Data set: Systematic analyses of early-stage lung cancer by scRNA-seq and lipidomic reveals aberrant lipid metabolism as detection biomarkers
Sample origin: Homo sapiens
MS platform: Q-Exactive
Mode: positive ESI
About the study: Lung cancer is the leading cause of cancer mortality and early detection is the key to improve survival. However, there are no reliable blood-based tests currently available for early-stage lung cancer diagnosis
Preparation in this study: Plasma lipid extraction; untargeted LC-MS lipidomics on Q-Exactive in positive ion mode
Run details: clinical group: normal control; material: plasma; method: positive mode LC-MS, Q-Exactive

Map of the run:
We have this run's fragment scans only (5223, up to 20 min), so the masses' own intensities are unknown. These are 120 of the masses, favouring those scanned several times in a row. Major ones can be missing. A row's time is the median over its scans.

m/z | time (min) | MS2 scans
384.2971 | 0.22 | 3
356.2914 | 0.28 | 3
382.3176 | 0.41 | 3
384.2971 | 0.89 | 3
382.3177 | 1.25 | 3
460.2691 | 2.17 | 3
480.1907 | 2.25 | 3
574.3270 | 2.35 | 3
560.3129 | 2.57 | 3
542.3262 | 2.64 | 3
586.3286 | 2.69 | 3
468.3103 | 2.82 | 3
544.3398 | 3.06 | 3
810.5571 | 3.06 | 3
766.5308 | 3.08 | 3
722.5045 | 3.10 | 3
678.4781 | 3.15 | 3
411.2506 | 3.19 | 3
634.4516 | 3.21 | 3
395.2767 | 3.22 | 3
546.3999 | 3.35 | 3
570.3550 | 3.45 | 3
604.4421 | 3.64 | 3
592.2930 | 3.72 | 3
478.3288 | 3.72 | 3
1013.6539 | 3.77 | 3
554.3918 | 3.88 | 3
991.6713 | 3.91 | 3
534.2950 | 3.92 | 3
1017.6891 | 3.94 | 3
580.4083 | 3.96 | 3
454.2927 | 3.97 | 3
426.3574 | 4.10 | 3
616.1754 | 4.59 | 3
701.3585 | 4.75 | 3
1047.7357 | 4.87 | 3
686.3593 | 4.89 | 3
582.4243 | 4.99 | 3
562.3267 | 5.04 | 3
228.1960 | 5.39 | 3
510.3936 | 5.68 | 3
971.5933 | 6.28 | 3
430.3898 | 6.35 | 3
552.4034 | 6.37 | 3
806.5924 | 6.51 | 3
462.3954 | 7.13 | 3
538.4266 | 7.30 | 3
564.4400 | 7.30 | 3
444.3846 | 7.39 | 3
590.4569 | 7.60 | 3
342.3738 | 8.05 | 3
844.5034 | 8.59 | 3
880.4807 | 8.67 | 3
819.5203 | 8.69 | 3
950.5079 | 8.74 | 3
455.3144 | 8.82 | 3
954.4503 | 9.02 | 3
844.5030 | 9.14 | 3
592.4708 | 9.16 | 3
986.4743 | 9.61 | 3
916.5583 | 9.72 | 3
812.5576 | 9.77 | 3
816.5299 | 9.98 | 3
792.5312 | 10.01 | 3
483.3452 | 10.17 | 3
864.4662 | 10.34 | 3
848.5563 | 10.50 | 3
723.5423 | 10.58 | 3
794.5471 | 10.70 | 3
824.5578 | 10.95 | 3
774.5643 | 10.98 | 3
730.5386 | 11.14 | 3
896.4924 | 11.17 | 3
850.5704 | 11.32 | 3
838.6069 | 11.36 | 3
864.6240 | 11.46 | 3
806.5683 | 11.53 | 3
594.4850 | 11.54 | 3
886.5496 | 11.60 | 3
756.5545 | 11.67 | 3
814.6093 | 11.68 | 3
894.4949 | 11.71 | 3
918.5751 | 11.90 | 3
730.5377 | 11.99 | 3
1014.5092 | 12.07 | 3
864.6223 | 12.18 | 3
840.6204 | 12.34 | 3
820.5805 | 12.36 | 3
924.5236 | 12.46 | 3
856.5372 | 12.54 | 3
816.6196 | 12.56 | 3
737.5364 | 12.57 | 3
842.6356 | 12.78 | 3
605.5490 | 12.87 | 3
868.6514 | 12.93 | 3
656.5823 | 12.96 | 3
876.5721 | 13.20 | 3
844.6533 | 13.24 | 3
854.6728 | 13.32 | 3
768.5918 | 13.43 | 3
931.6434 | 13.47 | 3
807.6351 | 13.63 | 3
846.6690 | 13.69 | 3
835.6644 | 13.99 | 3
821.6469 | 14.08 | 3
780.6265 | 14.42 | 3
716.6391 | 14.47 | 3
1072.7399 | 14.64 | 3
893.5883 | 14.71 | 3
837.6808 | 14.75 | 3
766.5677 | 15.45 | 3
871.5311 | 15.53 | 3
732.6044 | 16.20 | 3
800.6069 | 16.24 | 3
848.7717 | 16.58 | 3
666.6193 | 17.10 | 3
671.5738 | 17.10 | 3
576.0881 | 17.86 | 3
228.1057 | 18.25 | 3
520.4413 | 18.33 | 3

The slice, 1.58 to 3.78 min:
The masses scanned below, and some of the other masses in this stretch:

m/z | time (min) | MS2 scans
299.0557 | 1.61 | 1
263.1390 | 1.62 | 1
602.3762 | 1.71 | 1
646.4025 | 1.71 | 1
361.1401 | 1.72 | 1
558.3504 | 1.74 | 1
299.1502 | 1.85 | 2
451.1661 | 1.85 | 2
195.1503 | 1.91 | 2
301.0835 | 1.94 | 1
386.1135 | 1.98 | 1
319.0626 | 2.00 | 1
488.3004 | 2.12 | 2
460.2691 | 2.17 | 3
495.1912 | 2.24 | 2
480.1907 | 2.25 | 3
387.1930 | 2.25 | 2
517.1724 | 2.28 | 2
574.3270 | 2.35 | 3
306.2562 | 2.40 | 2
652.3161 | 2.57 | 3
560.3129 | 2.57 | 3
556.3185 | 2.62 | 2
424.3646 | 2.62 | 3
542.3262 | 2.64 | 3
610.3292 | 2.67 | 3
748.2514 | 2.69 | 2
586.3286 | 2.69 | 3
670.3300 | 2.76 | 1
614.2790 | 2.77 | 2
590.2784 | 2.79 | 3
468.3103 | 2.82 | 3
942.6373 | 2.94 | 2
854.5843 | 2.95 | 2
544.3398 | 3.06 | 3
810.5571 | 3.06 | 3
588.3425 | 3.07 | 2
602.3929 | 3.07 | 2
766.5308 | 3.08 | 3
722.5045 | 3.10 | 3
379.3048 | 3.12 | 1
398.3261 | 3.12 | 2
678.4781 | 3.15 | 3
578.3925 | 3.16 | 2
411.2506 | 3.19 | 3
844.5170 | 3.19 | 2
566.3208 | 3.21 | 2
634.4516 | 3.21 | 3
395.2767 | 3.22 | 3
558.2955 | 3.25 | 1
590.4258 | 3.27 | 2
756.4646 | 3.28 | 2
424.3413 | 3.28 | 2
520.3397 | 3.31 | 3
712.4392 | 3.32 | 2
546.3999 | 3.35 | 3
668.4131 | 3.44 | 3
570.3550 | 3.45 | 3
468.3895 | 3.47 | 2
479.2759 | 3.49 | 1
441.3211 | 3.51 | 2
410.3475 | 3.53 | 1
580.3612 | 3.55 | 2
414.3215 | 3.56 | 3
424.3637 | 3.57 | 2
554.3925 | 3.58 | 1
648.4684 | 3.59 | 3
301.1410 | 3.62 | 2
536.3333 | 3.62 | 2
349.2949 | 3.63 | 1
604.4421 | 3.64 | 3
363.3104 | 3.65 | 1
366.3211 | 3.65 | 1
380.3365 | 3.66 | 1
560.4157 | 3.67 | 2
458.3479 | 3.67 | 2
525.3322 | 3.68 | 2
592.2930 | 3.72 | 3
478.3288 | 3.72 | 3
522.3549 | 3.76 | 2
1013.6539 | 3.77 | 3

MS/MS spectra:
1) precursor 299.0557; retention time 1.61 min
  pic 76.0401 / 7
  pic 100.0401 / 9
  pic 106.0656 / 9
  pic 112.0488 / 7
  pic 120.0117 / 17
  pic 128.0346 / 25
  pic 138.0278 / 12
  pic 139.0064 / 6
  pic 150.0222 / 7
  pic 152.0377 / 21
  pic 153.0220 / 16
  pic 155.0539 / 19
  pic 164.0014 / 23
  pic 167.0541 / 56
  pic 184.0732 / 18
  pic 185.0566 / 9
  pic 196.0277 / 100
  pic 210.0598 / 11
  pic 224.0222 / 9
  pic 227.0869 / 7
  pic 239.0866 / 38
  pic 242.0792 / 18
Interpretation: Fragments with one fitting formula: 106.0656 C7H8N+, 100.0401 C4H6NO2+, 76.0401 C2H6NO2+. Formula: undetermined. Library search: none.

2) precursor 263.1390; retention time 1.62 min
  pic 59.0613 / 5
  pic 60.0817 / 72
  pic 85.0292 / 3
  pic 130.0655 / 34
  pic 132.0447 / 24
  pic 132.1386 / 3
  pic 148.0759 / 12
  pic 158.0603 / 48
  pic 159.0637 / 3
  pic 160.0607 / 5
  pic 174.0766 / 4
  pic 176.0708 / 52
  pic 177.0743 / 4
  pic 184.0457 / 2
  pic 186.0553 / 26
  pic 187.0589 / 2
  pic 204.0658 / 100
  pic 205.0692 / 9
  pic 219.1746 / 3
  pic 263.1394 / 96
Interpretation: Ion formula C14H19N2O3+; adduct and structure open. Confidence 1.00.
Peak formulas, by exact mass: 59.0613: C2H7N2+; 60.0817: C3H10N+; 130.0655: C9H8N+; 132.0447: C8H6NO+; 148.0759: C9H10NO+; 158.0603: C10H8NO+; 176.0708: C10H10NO2+ loss of C4H9NO; 186.0553: C11H8NO2+; 204.0658: C11H10NO3+ loss of C3H9N; 263.1394: C14H19N2O3+ precursor

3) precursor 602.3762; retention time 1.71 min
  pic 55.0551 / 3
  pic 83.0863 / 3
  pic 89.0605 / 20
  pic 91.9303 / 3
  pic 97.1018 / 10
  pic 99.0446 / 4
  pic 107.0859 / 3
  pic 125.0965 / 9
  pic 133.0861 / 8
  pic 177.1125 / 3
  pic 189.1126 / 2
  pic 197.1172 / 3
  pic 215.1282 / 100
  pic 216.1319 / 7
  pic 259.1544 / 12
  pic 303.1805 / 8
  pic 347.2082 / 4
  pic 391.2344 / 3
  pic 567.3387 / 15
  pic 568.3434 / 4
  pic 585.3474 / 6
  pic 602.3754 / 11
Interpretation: C27H56NO13+; most likely C27H52O13 as [M+NH4]+. No structure assigned. Confidence 0.97.
Peak formulas, by exact mass: 89.0605: C4H9O2+; 97.1018: C7H13+; 125.0965: C8H13O+; 133.0861: C6H13O3+; 215.1282: C11H19O4+; 259.1544: C13H23O5+; 303.1805: C15H27O6+; 567.3387: C27H51O12+ loss of H2O + NH3; 585.3474: C27H53O13+ loss of NH3; 602.3754: C27H56NO13+ precursor
Chance of each structure for C27H52O13 [M+NH4]+: O=C(O)CCCCCCCC(=O)OCCOCCOCCOCCOCCOCCOCCOCCOCCO (in silico) (15%); O=C(CCCCCCCC(=O)OCCOCCOCCOCCOCCO)OCCOCCOCCOCCO (in silico) (7%); something else (78%)

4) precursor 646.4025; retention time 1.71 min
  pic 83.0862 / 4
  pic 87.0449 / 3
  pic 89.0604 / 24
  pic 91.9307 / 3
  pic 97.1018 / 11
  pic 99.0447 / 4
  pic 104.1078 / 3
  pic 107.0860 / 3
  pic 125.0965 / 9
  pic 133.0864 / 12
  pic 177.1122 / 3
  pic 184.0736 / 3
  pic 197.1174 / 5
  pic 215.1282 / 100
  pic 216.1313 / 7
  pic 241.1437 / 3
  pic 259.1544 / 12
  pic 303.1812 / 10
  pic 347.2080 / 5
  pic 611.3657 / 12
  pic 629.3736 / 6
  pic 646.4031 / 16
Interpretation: C29H60NO14+; most likely C29H56O14 as [M+NH4]+. No structure assigned. Confidence 0.97.
Peak formulas, by exact mass: 83.0862: C6H11+; 89.0604: C4H9O2+; 97.1018: C7H13+; 125.0965: C8H13O+; 133.0864: C6H13O3+; 197.1174: C11H17O3+; 215.1282: C11H19O4+; 259.1544: C13H23O5+; 303.1812: C15H27O6+; 347.2080: C17H31O7+; 611.3657: C29H55O13+ loss of H2O + NH3; 629.3736: C29H57O14+ loss of NH3; 646.4031: C29H60NO14+ precursor
Chance of each structure for C29H56O14 [M+NH4]+: O=C(O)CCCCCCCC(=O)OCCOCCOCCOCCOCCOCCOCCOCCOCCOCCO (in silico) (16%); something else (84%)

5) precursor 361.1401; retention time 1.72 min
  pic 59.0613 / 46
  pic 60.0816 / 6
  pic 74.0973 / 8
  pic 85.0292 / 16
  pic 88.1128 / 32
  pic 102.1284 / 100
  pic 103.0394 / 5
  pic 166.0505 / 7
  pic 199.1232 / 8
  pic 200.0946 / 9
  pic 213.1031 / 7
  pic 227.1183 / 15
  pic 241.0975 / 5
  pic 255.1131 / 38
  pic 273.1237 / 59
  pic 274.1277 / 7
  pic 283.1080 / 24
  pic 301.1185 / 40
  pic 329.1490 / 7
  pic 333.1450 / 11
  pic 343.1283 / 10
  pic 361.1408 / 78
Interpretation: C18H21N2O6+; most likely C18H20N2O6 as [M+H]+. No structure assigned. Confidence 0.80.
Peak formulas, by exact mass: 59.0613: C2H7N2+; 60.0816: C3H10N+; 74.0973: C4H12N+; 85.0292: C4H5O2+; 88.1128: C5H14N+; 103.0394: C4H7O3+; 166.0505: C8H8NO3+; 199.1232: C13H15N2+; 200.0946: C9H14NO4+; 213.1031: C13H13N2O+; 227.1183: C14H15N2O+; 241.0975: C14H13N2O2+; 255.1131: C15H15N2O2+; 273.1237: C15H17N2O3+ loss of C3H4O3; 283.1080: C16H15N2O3+ loss of C2H6O3; 301.1185: C16H17N2O4+ loss of C2H4O2; 333.1450: C17H21N2O5+ loss of CO; 343.1283: C18H19N2O5+ loss of H2O; 361.1408: C18H21N2O6+ precursor
Chance of each structure for C18H20N2O6 [M+H]+: Cc1c(C=O)[nH]c(-c2[nH]c(C=O)c(C)c2CCC(=O)O)c1CCC(=O)O (in silico) (10%); something else (90%)

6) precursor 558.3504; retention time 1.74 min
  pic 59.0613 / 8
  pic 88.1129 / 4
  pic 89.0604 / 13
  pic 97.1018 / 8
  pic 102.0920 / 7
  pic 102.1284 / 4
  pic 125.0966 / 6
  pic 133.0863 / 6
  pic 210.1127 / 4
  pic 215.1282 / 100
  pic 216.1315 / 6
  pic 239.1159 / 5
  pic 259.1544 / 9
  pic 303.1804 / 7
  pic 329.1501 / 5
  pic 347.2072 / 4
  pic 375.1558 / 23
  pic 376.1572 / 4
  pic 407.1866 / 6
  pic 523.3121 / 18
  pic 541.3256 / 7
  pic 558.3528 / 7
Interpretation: C25H52NO12+; most likely C25H48O12 as [M+NH4]+. No structure assigned. Confidence 0.94.
Peak formulas, by exact mass: 89.0604: C4H9O2+; 97.1018: C7H13+; 125.0966: C8H13O+; 133.0863: C6H13O3+; 215.1282: C11H19O4+; 259.1544: C13H23O5+; 303.1804: C15H27O6+; 523.3121: C25H47O11+ loss of H2O + NH3; 541.3256: C25H49O12+ loss of NH3; 558.3528: C25H52NO12+ precursor
Chance of each structure for C25H48O12 [M+NH4]+: O=C(O)CCCCCCCC(=O)OCCOCCOCCOCCOCCOCCOCCOCCO (in silico) (13%); O=C(CCCCCCCC(=O)OCCOCCOCCOCCO)OCCOCCOCCOCCO (in silico) (9%); something else (78%)

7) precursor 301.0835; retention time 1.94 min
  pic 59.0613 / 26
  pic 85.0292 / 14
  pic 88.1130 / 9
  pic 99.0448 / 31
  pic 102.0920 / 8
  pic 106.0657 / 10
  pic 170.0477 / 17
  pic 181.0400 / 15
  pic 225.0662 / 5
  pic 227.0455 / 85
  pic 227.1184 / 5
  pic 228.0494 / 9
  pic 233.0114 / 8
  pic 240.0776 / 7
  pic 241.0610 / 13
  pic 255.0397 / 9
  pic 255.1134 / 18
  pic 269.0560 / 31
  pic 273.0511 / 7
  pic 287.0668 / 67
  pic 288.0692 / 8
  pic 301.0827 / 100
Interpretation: Fragments with one fitting formula: 106.0657 C7H8N+, 88.1130 C5H14N+, 85.0292 C4H5O2+, 59.0613 C2H7N2+. Candidate ion formulas, none certain: C15H13N2O5+, score 0.12. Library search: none.

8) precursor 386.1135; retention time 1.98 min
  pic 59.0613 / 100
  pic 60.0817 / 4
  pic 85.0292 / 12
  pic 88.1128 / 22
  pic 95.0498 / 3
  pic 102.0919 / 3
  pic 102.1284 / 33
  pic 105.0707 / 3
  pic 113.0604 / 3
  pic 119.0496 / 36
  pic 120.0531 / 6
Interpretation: Fragments with one fitting formula: 102.1284 C6H16N+, 88.1128 C5H14N+, 85.0292 C4H5O2+, 59.0613 C2H7N2+. Candidate ion formulas, none certain: C22H16N3O4+, score 0.29. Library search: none.

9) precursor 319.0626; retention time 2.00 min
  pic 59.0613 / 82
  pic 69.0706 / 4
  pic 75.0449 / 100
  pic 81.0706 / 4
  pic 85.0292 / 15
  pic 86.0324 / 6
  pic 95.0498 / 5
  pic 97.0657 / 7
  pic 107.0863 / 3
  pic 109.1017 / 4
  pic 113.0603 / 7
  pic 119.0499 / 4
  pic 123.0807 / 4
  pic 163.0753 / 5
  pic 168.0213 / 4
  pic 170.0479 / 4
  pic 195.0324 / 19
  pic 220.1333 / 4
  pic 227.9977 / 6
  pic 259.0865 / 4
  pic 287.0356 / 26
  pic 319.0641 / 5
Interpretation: Fragments with one fitting formula: 85.0292 C4H5O2+, 75.0449 C3H7O2+, 59.0613 C2H7N2+. Formula: undetermined. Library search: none.

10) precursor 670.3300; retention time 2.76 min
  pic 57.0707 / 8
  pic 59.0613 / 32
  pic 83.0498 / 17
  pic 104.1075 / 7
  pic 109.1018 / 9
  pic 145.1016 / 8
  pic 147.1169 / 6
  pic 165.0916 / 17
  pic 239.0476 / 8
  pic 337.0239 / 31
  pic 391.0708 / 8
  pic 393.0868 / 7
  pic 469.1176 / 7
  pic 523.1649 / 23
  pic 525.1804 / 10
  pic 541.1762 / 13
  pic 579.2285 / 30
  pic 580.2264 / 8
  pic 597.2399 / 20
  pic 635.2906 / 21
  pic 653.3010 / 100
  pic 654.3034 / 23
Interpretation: Fragments with one fitting formula: 109.1018 C8H13+, 104.1075 C5H14NO+, 59.0613 C2H7N2+, 57.0707 C4H9+. Formula: undetermined. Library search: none.

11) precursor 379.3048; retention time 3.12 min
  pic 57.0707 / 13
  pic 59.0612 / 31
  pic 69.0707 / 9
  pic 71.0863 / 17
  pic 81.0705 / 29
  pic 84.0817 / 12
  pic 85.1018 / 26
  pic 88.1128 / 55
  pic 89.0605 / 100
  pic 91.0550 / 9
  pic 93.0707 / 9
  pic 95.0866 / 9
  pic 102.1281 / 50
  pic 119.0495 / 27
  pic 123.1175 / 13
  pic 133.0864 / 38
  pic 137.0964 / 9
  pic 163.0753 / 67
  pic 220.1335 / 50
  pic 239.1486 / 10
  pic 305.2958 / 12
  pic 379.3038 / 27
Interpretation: Fragments with one fitting formula: 123.1175 C9H15+, 102.1281 C6H16N+, 95.0866 C7H11+, 93.0707 C7H9+, 91.0550 C7H7+, 89.0605 C4H9O2+, 88.1128 C5H14N+, 85.1018 C6H13+, 84.0817 C5H10N+, 81.0705 C6H9+, 71.0863 C5H11+, 69.0707 C5H9+, 59.0612 C2H7N2+, 57.0707 C4H9+. Formula: undetermined. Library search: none.

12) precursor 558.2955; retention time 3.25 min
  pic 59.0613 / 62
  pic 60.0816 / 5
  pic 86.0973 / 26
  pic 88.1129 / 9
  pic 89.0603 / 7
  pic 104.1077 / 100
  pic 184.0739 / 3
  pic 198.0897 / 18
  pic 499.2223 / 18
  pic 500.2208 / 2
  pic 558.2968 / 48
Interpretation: Ion formula C26H50KNO7P+; adduct and structure open. Another ion of the same compound would help confirm this. Confidence 0.93.
Peak formulas, by exact mass: 60.0816: C3H10N+; 86.0973: C5H12N+; 88.1129: C5H14N+; 104.1077: C5H14NO+; 499.2223: C23H41KO7P+ loss of C3H9N; 558.2968: C26H50KNO7P+ precursor

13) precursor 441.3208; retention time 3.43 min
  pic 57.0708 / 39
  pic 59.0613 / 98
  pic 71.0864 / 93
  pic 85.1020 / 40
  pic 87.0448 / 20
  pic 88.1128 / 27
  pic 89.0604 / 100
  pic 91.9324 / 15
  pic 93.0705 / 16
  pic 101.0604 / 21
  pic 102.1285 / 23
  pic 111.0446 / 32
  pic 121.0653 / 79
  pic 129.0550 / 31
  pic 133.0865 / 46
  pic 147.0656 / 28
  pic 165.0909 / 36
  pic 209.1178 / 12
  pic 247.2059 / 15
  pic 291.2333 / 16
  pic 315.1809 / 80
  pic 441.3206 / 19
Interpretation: [M+H]+ of C25H44O6; a weak lead is CCCCCCC(C)(C)c1ccc(OCCOCCOCCOCCOCCO)cc1 or something close to it. Confidence 0.51. Likely class: Benzene and substituted derivatives.
Peak formulas, by exact mass: 57.0708: C4H9+; 71.0864: C5H11+; 85.1020: C6H13+; 87.0448: C4H7O2+; 93.0705: C7H9+; 101.0604: C5H9O2+; 111.0446: C6H7O2+; 121.0653: C8H9O+; 129.0550: C6H9O3+; 147.0656: C6H11O4+; 165.0909: C10H13O2+; 209.1178: C12H17O3+; 247.2059: C17H27O+; 291.2333: C19H31O2+; 315.1809: C16H27O6+; 441.3206: C25H45O6+ precursor
Chance of each structure for C25H44O6 [M+H]+: CCCCCCC(C)(C)c1ccc(OCCOCCOCCOCCOCCO)cc1 (19%); CCCCCCCCCc1ccc(OCCOCCOCCOCCOCCO)cc1 (13%); something else (68%)

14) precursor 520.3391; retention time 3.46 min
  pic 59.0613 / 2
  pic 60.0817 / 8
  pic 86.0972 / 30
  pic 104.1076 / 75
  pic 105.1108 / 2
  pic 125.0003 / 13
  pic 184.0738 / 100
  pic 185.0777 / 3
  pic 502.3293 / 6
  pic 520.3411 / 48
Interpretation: [M+H]+ of LPC 18:2, C26H50NO7P (rule-based lipid annotation). Double-bond position and branching are not determined.
Peak formulas, by exact mass: 60.0817: C3H10N+; 86.0972: C5H12N+; 104.1076: C5H14NO+; 125.0003: C2H6O4P+; 502.3293: C26H49NO6P+ loss of H2O; 520.3411: C26H51NO7P+ precursor

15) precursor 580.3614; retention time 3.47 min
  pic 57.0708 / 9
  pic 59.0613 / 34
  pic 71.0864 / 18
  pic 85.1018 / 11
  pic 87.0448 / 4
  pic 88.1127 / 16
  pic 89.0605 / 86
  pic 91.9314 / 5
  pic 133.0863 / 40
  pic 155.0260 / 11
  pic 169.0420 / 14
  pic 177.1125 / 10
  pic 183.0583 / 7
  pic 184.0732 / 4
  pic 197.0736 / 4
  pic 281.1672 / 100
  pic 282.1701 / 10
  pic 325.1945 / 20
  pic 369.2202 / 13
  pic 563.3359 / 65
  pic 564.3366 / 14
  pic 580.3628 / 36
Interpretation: Best ion formula, uncertain: C29H55ClNO8+. Confidence 0.64.
Peak formulas, by exact mass: 57.0708: C4H9+; 71.0864: C5H11+; 85.1018: C6H13+; 155.0260: C8H8ClO+; 169.0420: C9H10ClO+; 183.0583: C10H12ClO+; 281.1672: C17H26ClO+; 563.3359: C29H52ClO8+ loss of NH3; 580.3628: C29H55ClNO8+ precursor
Chance of each structure for C29H51ClO8 [M+NH4]+: CCCCCCCCCc1ccc(OCCOCCOCCOCCOCCOCCOCCO)c(Cl)c1 (in silico) (18%); something else (82%)

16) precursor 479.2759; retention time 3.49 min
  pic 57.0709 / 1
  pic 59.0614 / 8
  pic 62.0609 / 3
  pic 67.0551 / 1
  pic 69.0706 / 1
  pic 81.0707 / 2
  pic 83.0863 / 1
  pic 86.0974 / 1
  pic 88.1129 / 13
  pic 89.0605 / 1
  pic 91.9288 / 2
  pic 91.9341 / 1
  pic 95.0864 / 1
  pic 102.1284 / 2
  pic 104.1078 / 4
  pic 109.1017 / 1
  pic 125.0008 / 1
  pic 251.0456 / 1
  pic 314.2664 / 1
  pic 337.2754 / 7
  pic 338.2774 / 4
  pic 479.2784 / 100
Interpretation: Elutes with scan 13, and the two masses fit one molecule, C25H44O6, as [M+H]+ there and [M+K]+ here. So this ion is probably C25H44KO6+.

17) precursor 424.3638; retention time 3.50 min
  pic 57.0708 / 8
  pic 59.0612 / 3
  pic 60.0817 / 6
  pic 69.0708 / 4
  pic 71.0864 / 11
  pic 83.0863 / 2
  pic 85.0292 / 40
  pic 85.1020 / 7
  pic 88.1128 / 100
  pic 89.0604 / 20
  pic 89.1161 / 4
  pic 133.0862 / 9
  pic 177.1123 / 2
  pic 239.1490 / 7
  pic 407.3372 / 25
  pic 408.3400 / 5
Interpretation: Ion formula C22H50NO6+; adduct and structure open. Confidence 0.92. Likely class: Organooxygen compounds.
Peak formulas, by exact mass: 57.0708: C4H9+; 71.0864: C5H11+; 85.0292: C4H5O2+; 85.1020: C6H13+; 239.1490: C10H23O6+; 407.3372: C22H47O6+ loss of NH3

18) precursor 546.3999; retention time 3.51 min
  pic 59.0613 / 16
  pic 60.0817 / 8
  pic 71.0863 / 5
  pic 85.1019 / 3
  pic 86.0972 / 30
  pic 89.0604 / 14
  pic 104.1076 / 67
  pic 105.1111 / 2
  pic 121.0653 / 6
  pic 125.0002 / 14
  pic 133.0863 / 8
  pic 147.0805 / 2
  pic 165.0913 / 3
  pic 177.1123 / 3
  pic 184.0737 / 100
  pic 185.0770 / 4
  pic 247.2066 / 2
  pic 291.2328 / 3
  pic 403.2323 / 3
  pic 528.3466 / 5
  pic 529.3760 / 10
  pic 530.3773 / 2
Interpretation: Losses from the precursor: NH3 to 529.3760. Fragments with one fitting formula: 104.1076 C5H14NO+, 89.0604 C4H9O2+, 86.0972 C5H12N+, 71.0863 C5H11+, 60.0817 C3H10N+, 59.0613 C2H7N2+. Formula: undetermined. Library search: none.

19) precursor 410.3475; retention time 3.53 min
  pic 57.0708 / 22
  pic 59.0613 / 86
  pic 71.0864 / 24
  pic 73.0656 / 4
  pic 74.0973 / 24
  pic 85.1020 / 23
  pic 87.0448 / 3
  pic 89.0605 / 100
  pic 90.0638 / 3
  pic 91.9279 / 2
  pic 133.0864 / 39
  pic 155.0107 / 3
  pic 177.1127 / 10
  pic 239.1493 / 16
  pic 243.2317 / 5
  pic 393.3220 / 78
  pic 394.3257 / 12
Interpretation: Ion formula C21H48NO6+; adduct and structure open. Confidence 1.00. Likely class: Organooxygen compounds.
Peak formulas, by exact mass: 57.0708: C4H9+; 71.0864: C5H11+; 73.0656: C4H9O+; 85.1020: C6H13+; 239.1493: C10H23O6+; 393.3220: C21H45O6+ loss of NH3

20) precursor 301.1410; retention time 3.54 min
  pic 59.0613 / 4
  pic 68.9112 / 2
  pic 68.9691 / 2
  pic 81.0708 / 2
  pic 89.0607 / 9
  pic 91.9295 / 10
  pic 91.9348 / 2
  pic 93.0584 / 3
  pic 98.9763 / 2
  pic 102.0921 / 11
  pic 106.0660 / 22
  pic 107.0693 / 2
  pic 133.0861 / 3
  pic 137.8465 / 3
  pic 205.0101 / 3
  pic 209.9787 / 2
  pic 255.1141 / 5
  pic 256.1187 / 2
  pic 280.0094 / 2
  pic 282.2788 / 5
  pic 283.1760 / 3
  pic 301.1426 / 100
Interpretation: Ion formula C18H21O4+; adduct and structure open. Possibly formed in the source.

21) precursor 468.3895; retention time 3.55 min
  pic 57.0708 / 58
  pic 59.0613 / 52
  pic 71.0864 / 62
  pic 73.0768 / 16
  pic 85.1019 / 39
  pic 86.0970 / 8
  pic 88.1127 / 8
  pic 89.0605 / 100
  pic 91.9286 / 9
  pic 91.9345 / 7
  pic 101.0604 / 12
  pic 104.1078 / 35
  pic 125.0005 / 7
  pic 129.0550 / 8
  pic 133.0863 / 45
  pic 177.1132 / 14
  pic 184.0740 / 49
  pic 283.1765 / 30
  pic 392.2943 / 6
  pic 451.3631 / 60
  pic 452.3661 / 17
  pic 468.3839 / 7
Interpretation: Losses from the precursor: NH3 to 451.3631. Fragments with one fitting formula: 104.1078 C5H14NO+, 89.0605 C4H9O2+, 88.1127 C5H14N+, 86.0970 C5H12N+, 85.1019 C6H13+, 73.0768 C3H9N2+, 71.0864 C5H11+, 59.0613 C2H7N2+, 57.0708 C4H9+. Formula: undetermined. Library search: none.

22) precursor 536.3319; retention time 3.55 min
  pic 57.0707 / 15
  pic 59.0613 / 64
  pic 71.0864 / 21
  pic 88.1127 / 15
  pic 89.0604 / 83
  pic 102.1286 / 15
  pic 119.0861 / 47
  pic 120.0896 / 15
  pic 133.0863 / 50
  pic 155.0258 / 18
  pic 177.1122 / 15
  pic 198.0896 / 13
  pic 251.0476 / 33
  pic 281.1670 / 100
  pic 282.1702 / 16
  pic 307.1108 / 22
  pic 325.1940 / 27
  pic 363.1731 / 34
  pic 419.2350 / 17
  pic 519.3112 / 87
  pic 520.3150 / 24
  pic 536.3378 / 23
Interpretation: Best ion formula, uncertain: C24H52NNaO8P+. Another ion of the same compound would help confirm this. Confidence 0.68.
Peak formulas, by exact mass: 57.0707: C4H9+; 71.0864: C5H11+; 88.1127: C5H14N+; 89.0604: C4H9O2+; 102.1286: C6H16N+; 119.0861: C9H11+; 133.0863: C6H13O3+; 177.1122: C8H17O4+; 519.3112: C24H49NaO8P+ loss of NH3; 536.3378: C24H52NNaO8P+ precursor

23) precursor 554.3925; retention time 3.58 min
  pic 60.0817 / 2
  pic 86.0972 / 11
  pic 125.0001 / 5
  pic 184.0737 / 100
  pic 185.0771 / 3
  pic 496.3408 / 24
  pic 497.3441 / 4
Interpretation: C26H57N3O7P+; most likely C26H53N2O7P as [M+NH4]+. No structure assigned. Confidence 0.71.
Peak formulas, by exact mass: 86.0972: C5H12N+; 496.3408: C24H51NO7P+ loss of C2H6N2

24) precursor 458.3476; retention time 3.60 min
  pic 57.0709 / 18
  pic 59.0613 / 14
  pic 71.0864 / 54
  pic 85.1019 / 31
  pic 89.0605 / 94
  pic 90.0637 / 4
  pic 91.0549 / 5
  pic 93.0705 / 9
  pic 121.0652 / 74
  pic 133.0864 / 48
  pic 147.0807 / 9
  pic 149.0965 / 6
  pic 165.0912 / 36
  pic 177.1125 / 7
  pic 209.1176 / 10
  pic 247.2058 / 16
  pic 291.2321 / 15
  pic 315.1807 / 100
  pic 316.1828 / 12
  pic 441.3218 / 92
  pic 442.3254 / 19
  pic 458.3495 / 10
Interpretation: [M+NH4]+ of C25H44O6; a weak lead is CCCCCCC(C)(C)c1ccc(OCCOCCOCCOCCOCCO)cc1 or something close to it. Confidence 0.52. Likely class: Benzene and substituted derivatives.
Peak formulas, by exact mass: 57.0709: C4H9+; 71.0864: C5H11+; 85.1019: C6H13+; 91.0549: C7H7+; 93.0705: C7H9+; 121.0652: C8H9O+; 147.0807: C10H11O+; 149.0965: C10H13O+; 165.0912: C10H13O2+; 209.1176: C12H17O3+; 247.2058: C17H27O+; 315.1807: C16H27O6+; 441.3218: C25H45O6+ loss of NH3; 458.3495: C25H48NO6+ precursor
Chance of each structure for C25H44O6 [M+NH4]+: CCCCCCC(C)(C)c1ccc(OCCOCCOCCOCCOCCO)cc1 (40%); CCCCCCCCCc1ccc(OCCOCCOCCOCCOCCO)cc1 (12%); CCC(C)CCC(CC)c1ccc(OCCOCCOCCOCCOCCO)cc1 (3%); something else (45%)

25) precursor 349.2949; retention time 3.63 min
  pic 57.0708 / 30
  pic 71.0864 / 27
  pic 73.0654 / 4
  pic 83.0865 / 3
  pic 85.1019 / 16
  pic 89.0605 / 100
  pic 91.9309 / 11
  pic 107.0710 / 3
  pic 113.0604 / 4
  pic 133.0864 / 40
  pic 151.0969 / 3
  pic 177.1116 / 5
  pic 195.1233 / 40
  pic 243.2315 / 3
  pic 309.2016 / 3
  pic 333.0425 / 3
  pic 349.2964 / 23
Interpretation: Likely 2-[2-[2-(2-undecoxyethoxy)ethoxy]ethoxy]ethanol, CCCCCCCCCCCOCCOCCOCCOCCO or a close isomer (C19H40O5, [M+H]+). Confidence 0.72. Likely class: Organooxygen compounds.
Peak formulas, by exact mass: 57.0708: C4H9+; 71.0864: C5H11+; 73.0654: C4H9O+; 85.1019: C6H13+; 113.0604: C6H9O2+; 195.1233: C8H19O5+; 349.2964: C19H41O5+ precursor

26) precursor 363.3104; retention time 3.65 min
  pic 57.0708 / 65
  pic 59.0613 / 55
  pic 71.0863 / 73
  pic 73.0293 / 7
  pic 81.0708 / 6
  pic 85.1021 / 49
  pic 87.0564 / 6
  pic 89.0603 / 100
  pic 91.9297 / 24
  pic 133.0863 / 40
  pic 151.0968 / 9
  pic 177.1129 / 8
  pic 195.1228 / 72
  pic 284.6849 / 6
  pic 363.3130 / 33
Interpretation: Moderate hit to 3,6,9,12-Tetraoxatetracosan-1-ol, CCCCCCCCCCCCOCCOCCOCCOCCO; C20H42O5 as [M+H]+. The formula is firmer than the structure. Chain, branch and double-bond positions are not determined.
Peak formulas, by exact mass: 57.0708: C4H9+; 71.0863: C5H11+; 85.1021: C6H13+; 151.0968: C6H15O4+; 195.1228: C8H19O5+; 363.3130: C20H43O5+ precursor

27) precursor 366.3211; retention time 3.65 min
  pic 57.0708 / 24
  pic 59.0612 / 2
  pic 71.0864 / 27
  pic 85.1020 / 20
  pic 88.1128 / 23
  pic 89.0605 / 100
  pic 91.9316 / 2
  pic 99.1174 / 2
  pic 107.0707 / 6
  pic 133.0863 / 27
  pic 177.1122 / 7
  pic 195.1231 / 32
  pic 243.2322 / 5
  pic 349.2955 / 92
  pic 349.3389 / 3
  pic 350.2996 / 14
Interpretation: Appears at about the same time as scan 25, and the two masses fit one molecule, C19H40O5, as [M+H]+ there and [M+NH4]+ here. The ion is then C19H44NO5+.
Peak formulas, by exact mass: 57.0708: C4H9+; 71.0864: C5H11+; 85.1020: C6H13+; 107.0707: C4H11O3+; 195.1231: C8H19O5+; 349.2955: C19H41O5+ loss of NH3

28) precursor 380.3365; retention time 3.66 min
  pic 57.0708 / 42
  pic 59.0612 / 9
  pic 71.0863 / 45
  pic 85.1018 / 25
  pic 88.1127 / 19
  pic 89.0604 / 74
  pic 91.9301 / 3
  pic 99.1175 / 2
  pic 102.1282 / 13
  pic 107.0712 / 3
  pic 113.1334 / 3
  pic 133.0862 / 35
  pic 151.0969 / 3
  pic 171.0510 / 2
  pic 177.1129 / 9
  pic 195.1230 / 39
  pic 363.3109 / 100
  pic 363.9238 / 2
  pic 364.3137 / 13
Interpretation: Appears at about the same time as scan 26, and the two masses fit one molecule, C20H42O5, as [M+H]+ there and [M+NH4]+ here. [M+NH4]+ of C20H42O5: 3,6,9,12-Tetraoxatetracosan-1-ol, CCCCCCCCCCCCOCCOCCOCCOCCO, or an isomer much like it. Confidence 0.93. Likely class: Organooxygen compounds.
Peak formulas, by exact mass: 57.0708: C4H9+; 71.0863: C5H11+; 85.1018: C6H13+; 195.1230: C8H19O5+; 363.3109: C20H43O5+ loss of NH3
Chance of each structure for C20H42O5 [M+NH4]+: 3,6,9,12-Tetraoxatetracosan-1-ol, CCCCCCCCCCCCOCCOCCOCCOCCO (38%); 2-[2-[2-[2-(5-methylundecoxy)ethoxy]ethoxy]ethoxy]ethanol, CCCCCCC(C)CCCCOCCOCCOCCOCCO (5%); something else (57%)

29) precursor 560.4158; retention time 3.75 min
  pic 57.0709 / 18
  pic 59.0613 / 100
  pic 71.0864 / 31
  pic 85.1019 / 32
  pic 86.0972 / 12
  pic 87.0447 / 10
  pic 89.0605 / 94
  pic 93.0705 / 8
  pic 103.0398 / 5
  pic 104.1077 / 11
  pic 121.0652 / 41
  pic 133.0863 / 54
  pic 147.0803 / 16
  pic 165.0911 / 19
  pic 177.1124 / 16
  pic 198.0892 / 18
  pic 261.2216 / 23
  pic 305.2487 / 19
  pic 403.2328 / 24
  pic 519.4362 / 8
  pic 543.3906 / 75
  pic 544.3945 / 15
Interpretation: C30H58NO8+; most likely C30H54O8 as [M+NH4]+. No structure assigned. Confidence 0.99.
Peak formulas, by exact mass: 57.0709: C4H9+; 71.0864: C5H11+; 85.1019: C6H13+; 87.0447: C4H7O2+; 93.0705: C7H9+; 103.0398: C4H7O3+; 121.0652: C8H9O+; 147.0803: C10H11O+; 165.0911: C10H13O2+; 261.2216: C18H29O+; 305.2487: C20H33O2+; 403.2328: C20H35O8+; 543.3906: C30H55O8+ loss of NH3

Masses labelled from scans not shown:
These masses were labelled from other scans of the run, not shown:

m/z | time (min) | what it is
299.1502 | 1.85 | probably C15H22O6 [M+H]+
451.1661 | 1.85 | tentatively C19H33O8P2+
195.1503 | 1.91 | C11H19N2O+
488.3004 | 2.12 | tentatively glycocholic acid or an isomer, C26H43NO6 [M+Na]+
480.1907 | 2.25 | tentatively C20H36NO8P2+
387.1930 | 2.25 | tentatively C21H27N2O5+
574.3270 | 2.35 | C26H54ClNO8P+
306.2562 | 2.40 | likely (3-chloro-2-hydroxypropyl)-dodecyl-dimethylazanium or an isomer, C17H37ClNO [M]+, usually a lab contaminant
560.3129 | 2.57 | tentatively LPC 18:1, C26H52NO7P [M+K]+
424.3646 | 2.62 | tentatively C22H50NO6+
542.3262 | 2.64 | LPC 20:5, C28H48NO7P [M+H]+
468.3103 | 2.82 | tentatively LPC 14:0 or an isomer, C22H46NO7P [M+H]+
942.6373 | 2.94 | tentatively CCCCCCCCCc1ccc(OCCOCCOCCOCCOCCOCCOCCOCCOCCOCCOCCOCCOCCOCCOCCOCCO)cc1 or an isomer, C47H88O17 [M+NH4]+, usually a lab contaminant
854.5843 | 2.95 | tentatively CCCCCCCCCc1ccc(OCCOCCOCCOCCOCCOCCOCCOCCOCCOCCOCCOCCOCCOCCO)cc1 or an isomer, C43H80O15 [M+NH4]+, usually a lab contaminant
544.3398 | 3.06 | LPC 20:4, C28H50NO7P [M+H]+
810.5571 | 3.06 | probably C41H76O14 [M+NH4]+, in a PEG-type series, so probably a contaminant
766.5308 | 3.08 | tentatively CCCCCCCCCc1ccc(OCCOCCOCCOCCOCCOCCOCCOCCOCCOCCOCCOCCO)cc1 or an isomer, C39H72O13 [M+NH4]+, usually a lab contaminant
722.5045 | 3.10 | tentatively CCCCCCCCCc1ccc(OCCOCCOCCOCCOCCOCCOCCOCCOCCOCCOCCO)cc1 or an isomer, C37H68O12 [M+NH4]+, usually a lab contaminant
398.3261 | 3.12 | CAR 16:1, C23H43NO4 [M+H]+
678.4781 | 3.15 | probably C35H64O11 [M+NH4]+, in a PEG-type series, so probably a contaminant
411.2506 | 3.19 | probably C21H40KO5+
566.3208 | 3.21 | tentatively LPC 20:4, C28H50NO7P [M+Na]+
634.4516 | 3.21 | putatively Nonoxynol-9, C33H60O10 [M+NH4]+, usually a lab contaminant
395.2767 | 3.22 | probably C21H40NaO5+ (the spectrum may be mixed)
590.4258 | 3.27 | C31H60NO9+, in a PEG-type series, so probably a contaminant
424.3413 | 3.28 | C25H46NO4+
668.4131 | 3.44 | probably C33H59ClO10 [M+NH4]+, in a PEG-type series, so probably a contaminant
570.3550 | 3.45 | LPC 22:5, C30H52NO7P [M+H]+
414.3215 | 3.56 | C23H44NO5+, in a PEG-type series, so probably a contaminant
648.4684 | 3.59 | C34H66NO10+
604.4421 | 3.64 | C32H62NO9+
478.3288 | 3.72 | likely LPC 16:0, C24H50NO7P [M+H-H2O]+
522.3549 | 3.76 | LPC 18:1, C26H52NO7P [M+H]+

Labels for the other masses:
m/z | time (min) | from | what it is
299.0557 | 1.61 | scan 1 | unknown
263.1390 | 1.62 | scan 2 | C14H19N2O3+
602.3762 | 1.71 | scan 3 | probably C27H52O13 [M+NH4]+
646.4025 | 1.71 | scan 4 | probably C29H56O14 [M+NH4]+
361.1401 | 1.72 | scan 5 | probably C18H20N2O6 [M+H]+
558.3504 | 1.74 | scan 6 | probably C25H48O12 [M+NH4]+
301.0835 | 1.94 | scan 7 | unknown
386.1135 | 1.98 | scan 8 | unknown
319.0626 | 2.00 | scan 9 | unknown
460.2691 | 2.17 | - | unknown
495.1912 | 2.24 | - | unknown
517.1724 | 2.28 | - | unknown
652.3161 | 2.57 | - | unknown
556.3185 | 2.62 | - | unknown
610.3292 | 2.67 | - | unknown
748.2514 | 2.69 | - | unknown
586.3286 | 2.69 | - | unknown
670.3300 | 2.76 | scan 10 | unknown
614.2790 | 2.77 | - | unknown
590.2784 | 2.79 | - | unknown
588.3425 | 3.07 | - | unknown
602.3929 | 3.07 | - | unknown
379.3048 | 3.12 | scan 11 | unknown
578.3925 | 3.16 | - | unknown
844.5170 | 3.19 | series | likely a PEG-type polymer or detergent, one of a series with steps of C2H4O
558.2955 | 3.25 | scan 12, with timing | probably [M+K]+ of the molecule that gives 520.3397 (LPC 18:2)
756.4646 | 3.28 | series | likely a PEG-type polymer or detergent, one of a series with steps of C2H4O
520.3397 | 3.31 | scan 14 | LPC 18:2, C26H50NO7P [M+H]+
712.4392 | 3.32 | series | likely a PEG-type polymer or detergent, one of a series with steps of C2H4O
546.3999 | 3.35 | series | likely a PEG-type polymer or detergent, one of a series with steps of C2H4O
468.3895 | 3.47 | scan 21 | unknown
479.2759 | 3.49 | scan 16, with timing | probably [M+K]+ of the molecule that gives 441.3211 (tentatively CCCCCCC(C)(C)c1ccc(OCCOCCOCCOCCOCCO)cc1 or an isomer), usually a lab contaminant
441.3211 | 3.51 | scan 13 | tentatively CCCCCCC(C)(C)c1ccc(OCCOCCOCCOCCOCCO)cc1 or an isomer, C25H44O6 [M+H]+, usually a lab contaminant
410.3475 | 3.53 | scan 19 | C21H48NO6+
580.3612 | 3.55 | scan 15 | tentatively C29H55ClNO8+, in a PEG-type series, so probably a contaminant
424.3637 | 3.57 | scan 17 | C22H50NO6+
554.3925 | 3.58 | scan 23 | probably C26H53N2O7P [M+NH4]+
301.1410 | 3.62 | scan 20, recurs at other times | probably C18H21O4+ (perhaps background, or a peak's tail)
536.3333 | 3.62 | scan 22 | tentatively C24H52NNaO8P+, in a PEG-type series, so probably a contaminant
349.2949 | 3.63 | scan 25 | likely 2-[2-[2-(2-undecoxyethoxy)ethoxy]ethoxy]ethanol or an isomer, C19H40O5 [M+H]+, usually a lab contaminant
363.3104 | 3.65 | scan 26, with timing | probably [M+H]+ of the molecule that gives 380.3365 (3,6,9,12-Tetraoxatetracosan-1-ol or an isomer), usually a lab contaminant
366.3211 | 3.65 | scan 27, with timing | probably [M+NH4]+ of the molecule that gives 349.2949 (C19H40O5), usually a lab contaminant
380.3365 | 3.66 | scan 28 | 3,6,9,12-Tetraoxatetracosan-1-ol or an isomer, C20H42O5 [M+NH4]+, usually a lab contaminant
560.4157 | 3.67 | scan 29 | probably C30H54O8 [M+NH4]+
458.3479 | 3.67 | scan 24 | tentatively CCCCCCC(C)(C)c1ccc(OCCOCCOCCOCCOCCO)cc1 or an isomer, C25H44O6 [M+NH4]+, usually a lab contaminant
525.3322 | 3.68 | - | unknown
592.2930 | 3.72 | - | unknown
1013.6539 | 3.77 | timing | probably [2M+Na]+ of the molecule that gives 478.3288 (likely LPC 16:0)

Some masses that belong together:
- At 3.31 min, 2 masses probably come from one molecule, LPC 18:2 (C26H50NO7P): 520.3397 [M+H]+ and 558.2955 [M+K]+.
- At 3.51 min, 2 masses probably come from one molecule, tentatively CCCCCCC(C)(C)c1ccc(OCCOCCOCCOCCOCCO)cc1 or an isomer (C25H44O6), usually a lab contaminant: 441.3211 [M+H]+ and 479.2759 [M+K]+.
- At 3.63 min, 2 masses probably come from one molecule, likely 2-[2-[2-(2-undecoxyethoxy)ethoxy]ethoxy]ethanol or an isomer (C19H40O5), usually a lab contaminant: 349.2949 [M+H]+ and 366.3211 [M+NH4]+.
- At 3.66 min, 2 masses probably come from one molecule, 3,6,9,12-Tetraoxatetracosan-1-ol or an isomer (C20H42O5), usually a lab contaminant: 380.3365 [M+NH4]+ and 363.3104 [M+H]+.
- At 3.72 min, 2 masses probably come from one molecule, likely LPC 16:0 (C24H50NO7P): 478.3288 [M+H-H2O]+ and 1013.6539 [2M+Na]+.